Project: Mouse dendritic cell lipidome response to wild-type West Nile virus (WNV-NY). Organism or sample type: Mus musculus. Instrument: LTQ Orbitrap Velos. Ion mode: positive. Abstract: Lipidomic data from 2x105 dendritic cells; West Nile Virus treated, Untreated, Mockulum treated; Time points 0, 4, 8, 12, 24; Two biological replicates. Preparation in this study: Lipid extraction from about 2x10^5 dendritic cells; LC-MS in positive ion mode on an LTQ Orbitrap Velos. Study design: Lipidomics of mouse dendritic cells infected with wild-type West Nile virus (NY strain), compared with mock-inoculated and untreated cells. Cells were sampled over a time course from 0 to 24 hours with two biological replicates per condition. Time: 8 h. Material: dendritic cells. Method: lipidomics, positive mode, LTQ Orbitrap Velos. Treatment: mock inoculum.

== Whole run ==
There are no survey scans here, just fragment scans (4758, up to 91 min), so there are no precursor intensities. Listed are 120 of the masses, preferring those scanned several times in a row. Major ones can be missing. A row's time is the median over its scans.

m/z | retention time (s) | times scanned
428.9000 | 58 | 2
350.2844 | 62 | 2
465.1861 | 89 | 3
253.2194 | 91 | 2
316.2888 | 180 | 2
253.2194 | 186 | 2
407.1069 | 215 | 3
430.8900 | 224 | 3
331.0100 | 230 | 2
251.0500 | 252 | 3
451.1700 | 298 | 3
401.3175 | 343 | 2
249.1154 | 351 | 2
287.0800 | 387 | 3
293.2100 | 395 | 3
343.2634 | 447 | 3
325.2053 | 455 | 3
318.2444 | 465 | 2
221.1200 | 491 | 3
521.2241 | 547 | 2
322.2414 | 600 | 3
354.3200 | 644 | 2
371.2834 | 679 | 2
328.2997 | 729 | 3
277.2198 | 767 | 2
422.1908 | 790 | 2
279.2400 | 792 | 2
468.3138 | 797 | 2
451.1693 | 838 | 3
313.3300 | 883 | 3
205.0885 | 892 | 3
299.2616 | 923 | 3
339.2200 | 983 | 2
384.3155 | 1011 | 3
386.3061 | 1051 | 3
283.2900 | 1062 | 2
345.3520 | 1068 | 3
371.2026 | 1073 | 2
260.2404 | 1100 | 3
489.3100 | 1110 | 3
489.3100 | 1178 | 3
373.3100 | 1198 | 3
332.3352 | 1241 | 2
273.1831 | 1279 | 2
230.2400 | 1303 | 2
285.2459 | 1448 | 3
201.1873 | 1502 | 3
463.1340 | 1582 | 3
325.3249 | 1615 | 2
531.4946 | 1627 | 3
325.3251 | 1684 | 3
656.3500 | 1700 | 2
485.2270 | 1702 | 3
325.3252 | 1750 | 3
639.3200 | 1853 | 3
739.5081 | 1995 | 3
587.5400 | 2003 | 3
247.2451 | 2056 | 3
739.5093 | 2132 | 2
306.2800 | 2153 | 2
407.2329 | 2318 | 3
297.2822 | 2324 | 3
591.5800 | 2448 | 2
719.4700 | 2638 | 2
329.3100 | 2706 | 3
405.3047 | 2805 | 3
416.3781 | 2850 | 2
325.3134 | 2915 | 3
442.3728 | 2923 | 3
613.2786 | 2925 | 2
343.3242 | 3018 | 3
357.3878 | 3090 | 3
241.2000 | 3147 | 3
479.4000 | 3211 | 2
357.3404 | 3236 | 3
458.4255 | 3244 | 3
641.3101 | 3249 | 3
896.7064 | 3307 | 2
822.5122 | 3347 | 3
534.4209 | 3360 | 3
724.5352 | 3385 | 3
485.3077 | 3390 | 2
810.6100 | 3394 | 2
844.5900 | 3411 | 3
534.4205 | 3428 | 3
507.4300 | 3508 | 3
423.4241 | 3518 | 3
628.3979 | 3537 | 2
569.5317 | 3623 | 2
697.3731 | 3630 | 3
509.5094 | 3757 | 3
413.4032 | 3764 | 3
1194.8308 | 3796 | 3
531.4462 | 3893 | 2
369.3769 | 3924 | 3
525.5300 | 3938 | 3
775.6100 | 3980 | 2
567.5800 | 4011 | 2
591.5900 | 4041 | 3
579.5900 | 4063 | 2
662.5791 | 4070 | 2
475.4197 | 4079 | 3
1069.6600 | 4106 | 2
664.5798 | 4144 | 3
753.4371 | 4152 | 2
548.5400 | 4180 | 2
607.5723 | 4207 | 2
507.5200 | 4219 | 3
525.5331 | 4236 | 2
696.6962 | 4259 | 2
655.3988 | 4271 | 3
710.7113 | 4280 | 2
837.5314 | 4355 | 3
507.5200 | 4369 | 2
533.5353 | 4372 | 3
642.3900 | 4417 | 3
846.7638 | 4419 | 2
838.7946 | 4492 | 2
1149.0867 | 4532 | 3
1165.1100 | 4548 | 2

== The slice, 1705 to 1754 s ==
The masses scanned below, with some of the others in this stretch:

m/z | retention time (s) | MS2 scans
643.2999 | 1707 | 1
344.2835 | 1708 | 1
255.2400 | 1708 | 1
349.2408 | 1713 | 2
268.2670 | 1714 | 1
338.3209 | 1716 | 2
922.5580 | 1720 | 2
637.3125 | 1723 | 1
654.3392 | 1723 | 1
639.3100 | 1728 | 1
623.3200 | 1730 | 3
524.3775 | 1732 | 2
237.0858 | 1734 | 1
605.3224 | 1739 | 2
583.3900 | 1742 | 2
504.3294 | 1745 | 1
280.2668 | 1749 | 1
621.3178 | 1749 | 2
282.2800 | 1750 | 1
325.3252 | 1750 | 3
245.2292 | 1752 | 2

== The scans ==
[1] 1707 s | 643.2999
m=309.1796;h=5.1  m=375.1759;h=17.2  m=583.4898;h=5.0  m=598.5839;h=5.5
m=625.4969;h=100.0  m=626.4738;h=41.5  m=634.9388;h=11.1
The ion is C33H50NaO7P2+. This ion alone may not settle the call.

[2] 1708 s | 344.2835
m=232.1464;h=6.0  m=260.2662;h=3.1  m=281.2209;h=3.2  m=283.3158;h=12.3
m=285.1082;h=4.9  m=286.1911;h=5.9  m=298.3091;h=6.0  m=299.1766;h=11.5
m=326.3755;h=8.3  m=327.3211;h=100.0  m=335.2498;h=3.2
Ion formula probably C19H38NO4+. A better scan would help confirm this. Much of the strong signal is not assigned to this ion.

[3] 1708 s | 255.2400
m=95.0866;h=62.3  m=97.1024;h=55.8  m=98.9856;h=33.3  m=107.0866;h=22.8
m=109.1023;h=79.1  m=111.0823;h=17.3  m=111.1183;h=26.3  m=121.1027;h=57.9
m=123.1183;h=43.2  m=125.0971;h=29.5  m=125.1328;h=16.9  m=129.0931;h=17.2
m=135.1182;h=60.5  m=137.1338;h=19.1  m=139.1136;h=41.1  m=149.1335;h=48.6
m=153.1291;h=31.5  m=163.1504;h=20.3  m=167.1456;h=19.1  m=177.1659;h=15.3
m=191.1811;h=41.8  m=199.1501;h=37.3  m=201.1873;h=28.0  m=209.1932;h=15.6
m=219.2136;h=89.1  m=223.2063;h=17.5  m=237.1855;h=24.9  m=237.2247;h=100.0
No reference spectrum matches. Formula: undetermined.

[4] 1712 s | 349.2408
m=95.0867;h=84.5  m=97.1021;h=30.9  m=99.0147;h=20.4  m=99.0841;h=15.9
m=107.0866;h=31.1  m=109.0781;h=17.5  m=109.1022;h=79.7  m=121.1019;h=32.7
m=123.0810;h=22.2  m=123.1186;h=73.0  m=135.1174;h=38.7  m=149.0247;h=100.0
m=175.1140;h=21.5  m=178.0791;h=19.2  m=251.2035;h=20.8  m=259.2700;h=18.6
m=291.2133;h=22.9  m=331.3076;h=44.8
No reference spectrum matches. Ranked ion formulas (unconfirmed): C21H33O4+, score 0.60. If right, neutral C21H32O4, [M+H]+. Assuming C21H33O4+: assigned product ions: 251.2035 C16H27O2+, 175.1140 C12H15O+, 149.0247 C8H5O3+, 135.1174 C10H15+, 123.1186 C9H15+, 123.0810 C8H11O+, 121.1019 C9H13+, 109.1022 C8H13+, 107.0866 C8H11+, 97.1021 C7H13+, 95.0867 C7H11+.

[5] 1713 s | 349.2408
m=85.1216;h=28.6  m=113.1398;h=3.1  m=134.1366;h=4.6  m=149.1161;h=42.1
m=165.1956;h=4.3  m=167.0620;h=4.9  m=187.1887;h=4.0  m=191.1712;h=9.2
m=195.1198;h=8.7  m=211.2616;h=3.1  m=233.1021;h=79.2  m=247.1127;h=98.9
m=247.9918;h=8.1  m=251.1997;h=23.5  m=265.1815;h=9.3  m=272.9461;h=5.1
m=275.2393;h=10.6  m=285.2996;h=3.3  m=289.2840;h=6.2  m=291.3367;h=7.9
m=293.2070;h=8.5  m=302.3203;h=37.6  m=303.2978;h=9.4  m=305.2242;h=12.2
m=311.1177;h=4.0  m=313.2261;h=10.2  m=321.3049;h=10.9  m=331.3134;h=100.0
The ion is C21H33O4+. A better scan would help confirm this. Much of the strong signal is not assigned to this ion.

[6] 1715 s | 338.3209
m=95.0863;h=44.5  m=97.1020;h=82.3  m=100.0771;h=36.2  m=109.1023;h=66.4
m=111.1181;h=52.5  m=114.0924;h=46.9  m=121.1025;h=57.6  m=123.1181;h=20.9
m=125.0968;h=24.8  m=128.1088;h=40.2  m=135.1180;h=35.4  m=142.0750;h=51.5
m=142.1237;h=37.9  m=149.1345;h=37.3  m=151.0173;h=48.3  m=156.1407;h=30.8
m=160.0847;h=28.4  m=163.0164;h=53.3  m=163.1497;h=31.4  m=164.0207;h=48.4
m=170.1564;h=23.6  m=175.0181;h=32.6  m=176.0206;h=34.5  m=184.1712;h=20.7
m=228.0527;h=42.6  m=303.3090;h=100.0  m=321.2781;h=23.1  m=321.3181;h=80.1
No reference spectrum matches. Formula: undetermined. Small ions: 149.1345 C11H17+, 111.1181 C8H15+, 97.1020 C7H13+.

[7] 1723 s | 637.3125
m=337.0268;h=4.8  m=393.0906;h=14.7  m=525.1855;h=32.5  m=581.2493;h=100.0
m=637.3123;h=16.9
Ion formula probably C33H51O8P2+. This ion alone may not settle the call. Estimated probability 0.65.
Peaks: 393.0906 = C15H23O8P2+; 525.1855 = C25H35O8P2+ (loss of C8H16); 581.2493 = C29H43O8P2+ (loss of C4H8); 637.3123 = precursor

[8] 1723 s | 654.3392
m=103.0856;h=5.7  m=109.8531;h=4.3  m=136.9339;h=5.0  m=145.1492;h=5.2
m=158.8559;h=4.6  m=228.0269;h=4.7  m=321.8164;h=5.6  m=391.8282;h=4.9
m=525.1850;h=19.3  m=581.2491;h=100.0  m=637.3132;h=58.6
Ion formula probably C33H54NO8P2+. Estimated probability 0.58.
Ranked candidates for C33H50O8P2 [M+NH4]+: CC(C)(C)c1ccc(OP2(=O)OCC3(CO2)COP(=O)(Oc2ccc(C(C)(C)C)cc2C(C)(C)C)OC3)c(C(C)(C)C)c1 17%; something else 83%
Peaks: 525.1850 = C25H35O8P2+ (loss of C8H19N); 581.2491 = C29H43O8P2+ (loss of C4H11N); 637.3132 = C33H51O8P2+ (loss of NH3)

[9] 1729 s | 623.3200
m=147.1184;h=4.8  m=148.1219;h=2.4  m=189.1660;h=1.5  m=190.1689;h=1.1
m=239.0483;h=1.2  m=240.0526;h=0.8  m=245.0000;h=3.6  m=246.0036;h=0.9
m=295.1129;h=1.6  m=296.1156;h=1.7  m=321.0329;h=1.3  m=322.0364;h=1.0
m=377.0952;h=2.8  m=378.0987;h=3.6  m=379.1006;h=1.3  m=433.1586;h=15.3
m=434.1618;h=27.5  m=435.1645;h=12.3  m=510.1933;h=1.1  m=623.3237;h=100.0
Ion formula probably C33H51O7P2+. The selected precursor is its M+2 isotope peak.

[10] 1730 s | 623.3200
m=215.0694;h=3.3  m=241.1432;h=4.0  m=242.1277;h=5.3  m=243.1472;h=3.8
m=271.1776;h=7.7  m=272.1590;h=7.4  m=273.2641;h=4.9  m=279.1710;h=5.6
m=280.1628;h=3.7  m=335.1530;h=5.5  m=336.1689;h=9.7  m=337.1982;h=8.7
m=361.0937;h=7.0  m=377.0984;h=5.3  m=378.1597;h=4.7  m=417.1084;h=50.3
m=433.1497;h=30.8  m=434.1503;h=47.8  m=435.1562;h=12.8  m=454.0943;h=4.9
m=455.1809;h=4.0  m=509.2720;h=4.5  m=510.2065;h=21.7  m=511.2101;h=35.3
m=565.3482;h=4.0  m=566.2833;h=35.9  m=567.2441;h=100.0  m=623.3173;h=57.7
Ion formula probably C33H51O7P2+. The selected precursor is its M+2 isotope peak.

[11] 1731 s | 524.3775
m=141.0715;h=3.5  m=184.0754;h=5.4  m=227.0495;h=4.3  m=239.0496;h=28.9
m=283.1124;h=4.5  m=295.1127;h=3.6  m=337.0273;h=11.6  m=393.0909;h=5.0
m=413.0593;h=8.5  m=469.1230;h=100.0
The ion is C26H55NO7P+. Much of the strong signal is not assigned to this ion.

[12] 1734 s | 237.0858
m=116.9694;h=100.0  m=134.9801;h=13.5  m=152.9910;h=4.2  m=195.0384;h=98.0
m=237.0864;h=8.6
Reads as calcium adduct ion (CaC8H21O3S+). Estimated probability 0.93.

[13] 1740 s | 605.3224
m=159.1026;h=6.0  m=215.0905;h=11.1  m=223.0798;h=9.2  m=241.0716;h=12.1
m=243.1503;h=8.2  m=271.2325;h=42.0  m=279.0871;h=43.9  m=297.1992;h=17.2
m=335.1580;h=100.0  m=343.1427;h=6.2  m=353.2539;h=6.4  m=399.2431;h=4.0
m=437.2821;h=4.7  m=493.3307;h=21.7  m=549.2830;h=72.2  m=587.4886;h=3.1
Likely Bis (2,4-di-tert-butylphenyl) pentaerythritol diphosphite, CC(C)(C)c1ccc(OP2OCC3(CO2)COP(Oc2ccc(C(C)(C)C)cc2C(C)(C)C)OC3)c(C(C)(C)C)c1 (C33H50O6P2, [M+H]+). A better scan would help confirm this. Estimated probability 0.73.
Ranked candidates for C33H50O6P2 [M+H]+: Bis (2,4-di-tert-butylphenyl) pentaerythritol diphosphite, CC(C)(C)c1ccc(OP2OCC3(CO2)COP(Oc2ccc(C(C)(C)C)cc2C(C)(C)C)OC3)c(C(C)(C)C)c1 73%; something else 27%
Peaks: 159.1026 = C8H15O3+; 223.0798 = C15H11O2+; 271.2325 = C16H31O3+

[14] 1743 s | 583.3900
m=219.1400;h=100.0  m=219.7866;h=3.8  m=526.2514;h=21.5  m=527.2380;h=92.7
Ion formula probably C33H51N4O5+. This ion alone may not settle the call. Much of the strong signal is not assigned to this ion.

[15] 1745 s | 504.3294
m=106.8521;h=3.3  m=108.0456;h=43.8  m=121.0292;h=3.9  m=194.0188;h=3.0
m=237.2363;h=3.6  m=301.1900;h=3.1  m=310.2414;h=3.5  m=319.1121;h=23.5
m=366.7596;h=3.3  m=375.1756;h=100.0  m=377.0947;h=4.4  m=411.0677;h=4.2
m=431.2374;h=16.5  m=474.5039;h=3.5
Ion formula probably C29H47NO4P+. Estimated probability 0.80.
Peaks: 319.1121 = C17H20O4P+ (loss of C12H27N); 375.1756 = C21H28O4P+ (loss of C8H19N); 431.2374 = C25H36O4P+ (loss of C4H11N)

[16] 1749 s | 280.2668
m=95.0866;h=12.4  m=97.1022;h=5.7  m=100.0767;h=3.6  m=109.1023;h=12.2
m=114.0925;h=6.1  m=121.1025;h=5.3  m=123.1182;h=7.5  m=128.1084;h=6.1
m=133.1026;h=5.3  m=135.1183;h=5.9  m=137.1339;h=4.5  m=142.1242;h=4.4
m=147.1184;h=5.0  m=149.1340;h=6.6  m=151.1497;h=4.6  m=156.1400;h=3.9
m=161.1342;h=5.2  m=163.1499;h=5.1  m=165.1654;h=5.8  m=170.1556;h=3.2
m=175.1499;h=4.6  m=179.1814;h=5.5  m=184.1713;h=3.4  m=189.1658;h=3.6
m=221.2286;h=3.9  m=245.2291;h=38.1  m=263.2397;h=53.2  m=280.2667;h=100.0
A weak lead: FA 18:2 amide, C18H33NO, [M+H]+. Estimated probability 0.56.
Peaks: 95.0866 = C7H11+ (loss of C11H23NO); 97.1022 = C7H13+ (loss of C11H21NO); 100.0767 = C5H10NO+ (loss of C13H24); 109.1023 = C8H13+ (loss of C10H21NO); 114.0925 = C6H12NO+ (loss of C12H22); 121.1025 = C9H13+ (loss of C9H21NO); 123.1182 = C9H15+ (loss of C9H19NO); 128.1084 = C7H14NO+ (loss of C11H20); 133.1026 = C10H13+; 135.1183 = C10H15+ (loss of C8H19NO); 137.1339 = C10H17+ (loss of C8H17NO); 142.1242 = C8H16NO+ (loss of C10H18); 147.1184 = C11H15+; 149.1340 = C11H17+ (loss of C7H17NO); 151.1497 = C11H19+ (loss of C7H15NO); 156.1400 = C9H18NO+ (loss of C9H16); 163.1499 = C12H19+ (loss of C6H15NO); 165.1654 = C12H21+ (loss of C6H13NO); 170.1556 = C10H20NO+ (loss of C8H14); 179.1814 = C13H23+ (loss of C5H11NO); 184.1713 = C11H22NO+ (loss of C7H12); 221.2286 = C16H29+ (loss of C2H5NO); 245.2291 = C18H29+ (loss of H2O + NH3); 263.2397 = C18H31O+ (loss of NH3); 280.2667 = precursor

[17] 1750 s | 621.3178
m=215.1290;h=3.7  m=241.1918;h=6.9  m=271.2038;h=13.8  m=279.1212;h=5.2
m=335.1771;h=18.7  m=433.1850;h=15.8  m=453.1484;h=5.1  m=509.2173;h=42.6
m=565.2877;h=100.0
C33H51O7P2+; most likely C33H50O7P2 as [M+H]+. No structure assigned. A better scan would help confirm this. Estimated probability 0.89.
Ranked candidates for C33H50O7P2 [M+H]+: CC(C)(C)c1ccc(OP2OCC3(CO2)COP(=O)(Oc2ccc(C(C)(C)C)cc2C(C)(C)C)OC3)c(C(C)(C)C)c1 29%; CC(C)(C)c1ccc(OP2(=O)OCC3(CO2)COP(=O)(c2ccc(C(C)(C)C)cc2C(C)(C)C)OC3)c(C(C)(C)C)c1 (in silico) 3%; something else 68%
Peaks: 279.1212 = C22H15+; 335.1771 = C12H33O6P2+; 565.2877 = C30H47O6P2+ (loss of C3H4O)

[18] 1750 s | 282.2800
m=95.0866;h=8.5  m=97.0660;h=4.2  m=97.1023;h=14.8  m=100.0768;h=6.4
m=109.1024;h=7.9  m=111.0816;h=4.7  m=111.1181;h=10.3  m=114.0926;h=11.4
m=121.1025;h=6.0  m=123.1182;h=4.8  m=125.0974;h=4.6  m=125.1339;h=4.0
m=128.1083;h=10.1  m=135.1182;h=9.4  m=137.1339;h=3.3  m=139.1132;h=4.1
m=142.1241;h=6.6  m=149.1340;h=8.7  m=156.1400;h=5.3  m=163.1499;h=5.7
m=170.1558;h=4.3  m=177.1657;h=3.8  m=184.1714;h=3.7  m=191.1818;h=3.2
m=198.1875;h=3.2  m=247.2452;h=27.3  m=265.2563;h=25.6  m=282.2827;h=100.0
A weak lead: FA 18:1 amide, C18H35NO, [M+H]+. Estimated probability 0.53.
Peaks: 95.0866 = C7H11+ (loss of C11H25NO); 97.0660 = C6H9O+ (loss of C12H27N); 97.1023 = C7H13+ (loss of C11H23NO); 100.0768 = C5H10NO+ (loss of C13H26); 109.1024 = C8H13+ (loss of C10H23NO); 111.0816 = C7H11O+ (loss of C11H25N); 111.1181 = C8H15+ (loss of C10H21NO); 114.0926 = C6H12NO+ (loss of C12H24); 121.1025 = C9H13+; 123.1182 = C9H15+ (loss of C9H21NO); 125.0974 = C8H13O+ (loss of C10H23N); 125.1339 = C9H17+ (loss of C9H19NO); 128.1083 = C7H14NO+ (loss of C11H22); 135.1182 = C10H15+; 137.1339 = C10H17+ (loss of C8H19NO); 139.1132 = C9H15O+ (loss of C9H21N); 142.1241 = C8H16NO+ (loss of C10H20); 149.1340 = C11H17+; 156.1400 = C9H18NO+ (loss of C9H18); 170.1558 = C10H20NO+ (loss of C8H16); 184.1714 = C11H22NO+ (loss of C7H14); 198.1875 = C12H24NO+ (loss of C6H12); 247.2452 = C18H31+ (loss of H2O + NH3); 265.2563 = C18H33O+ (loss of NH3); 282.2827 = precursor

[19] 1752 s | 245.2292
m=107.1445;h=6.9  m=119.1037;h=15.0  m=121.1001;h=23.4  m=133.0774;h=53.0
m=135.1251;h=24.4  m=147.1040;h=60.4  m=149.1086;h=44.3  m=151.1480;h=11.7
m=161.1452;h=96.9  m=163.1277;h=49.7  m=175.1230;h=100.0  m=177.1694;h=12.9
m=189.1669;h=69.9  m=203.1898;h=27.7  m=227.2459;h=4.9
Ion formula probably C18H29+. A better scan would help confirm this. Much of the strong signal is not assigned to this ion.

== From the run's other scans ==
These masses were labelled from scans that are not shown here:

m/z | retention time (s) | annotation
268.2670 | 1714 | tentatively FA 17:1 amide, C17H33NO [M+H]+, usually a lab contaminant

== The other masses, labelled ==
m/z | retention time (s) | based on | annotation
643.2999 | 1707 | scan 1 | probably C33H50NaO7P2+
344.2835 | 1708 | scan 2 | tentatively C19H38NO4+ (the spectrum may be mixed)
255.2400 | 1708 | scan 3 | unknown
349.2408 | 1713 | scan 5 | probably C21H33O4+ (the spectrum may be mixed)
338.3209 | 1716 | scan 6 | unknown
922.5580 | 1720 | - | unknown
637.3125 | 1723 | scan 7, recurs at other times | tentatively C33H51O8P2+ (perhaps background, or a peak's tail)
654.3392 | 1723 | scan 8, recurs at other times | tentatively C33H54NO8P2+ (perhaps background, or a peak's tail)
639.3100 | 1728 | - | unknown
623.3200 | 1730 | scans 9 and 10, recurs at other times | perhaps an isotope peak of C33H51O7P2+ (perhaps background, or a peak's tail)
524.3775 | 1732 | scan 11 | probably C26H55NO7P+ (the spectrum may be mixed)
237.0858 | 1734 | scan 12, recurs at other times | probably a calcium adduct ion (perhaps background, or a peak's tail)
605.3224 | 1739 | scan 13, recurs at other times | likely Bis (2,4-di-tert-butylphenyl) pentaerythritol diphosphite, C33H50O6P2 [M+H]+, usually a lab contaminant (perhaps background, or a peak's tail)
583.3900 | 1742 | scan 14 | tentatively C33H51N4O5+ (the spectrum may be mixed)
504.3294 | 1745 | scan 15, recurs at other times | tentatively C29H47NO4P+ (perhaps background, or a peak's tail)
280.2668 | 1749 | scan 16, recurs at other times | tentatively FA 18:2 amide, C18H33NO [M+H]+ (perhaps background, or a peak's tail)
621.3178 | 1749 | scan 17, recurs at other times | probably C33H50O7P2 [M+H]+ (perhaps background, or a peak's tail)
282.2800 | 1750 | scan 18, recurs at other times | tentatively FA 18:1 amide, C18H35NO [M+H]+, usually a lab contaminant (perhaps background, or a peak's tail)
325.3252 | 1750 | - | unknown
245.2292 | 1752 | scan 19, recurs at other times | tentatively C18H29+ (the spectrum may be mixed) (perhaps background, or a peak's tail)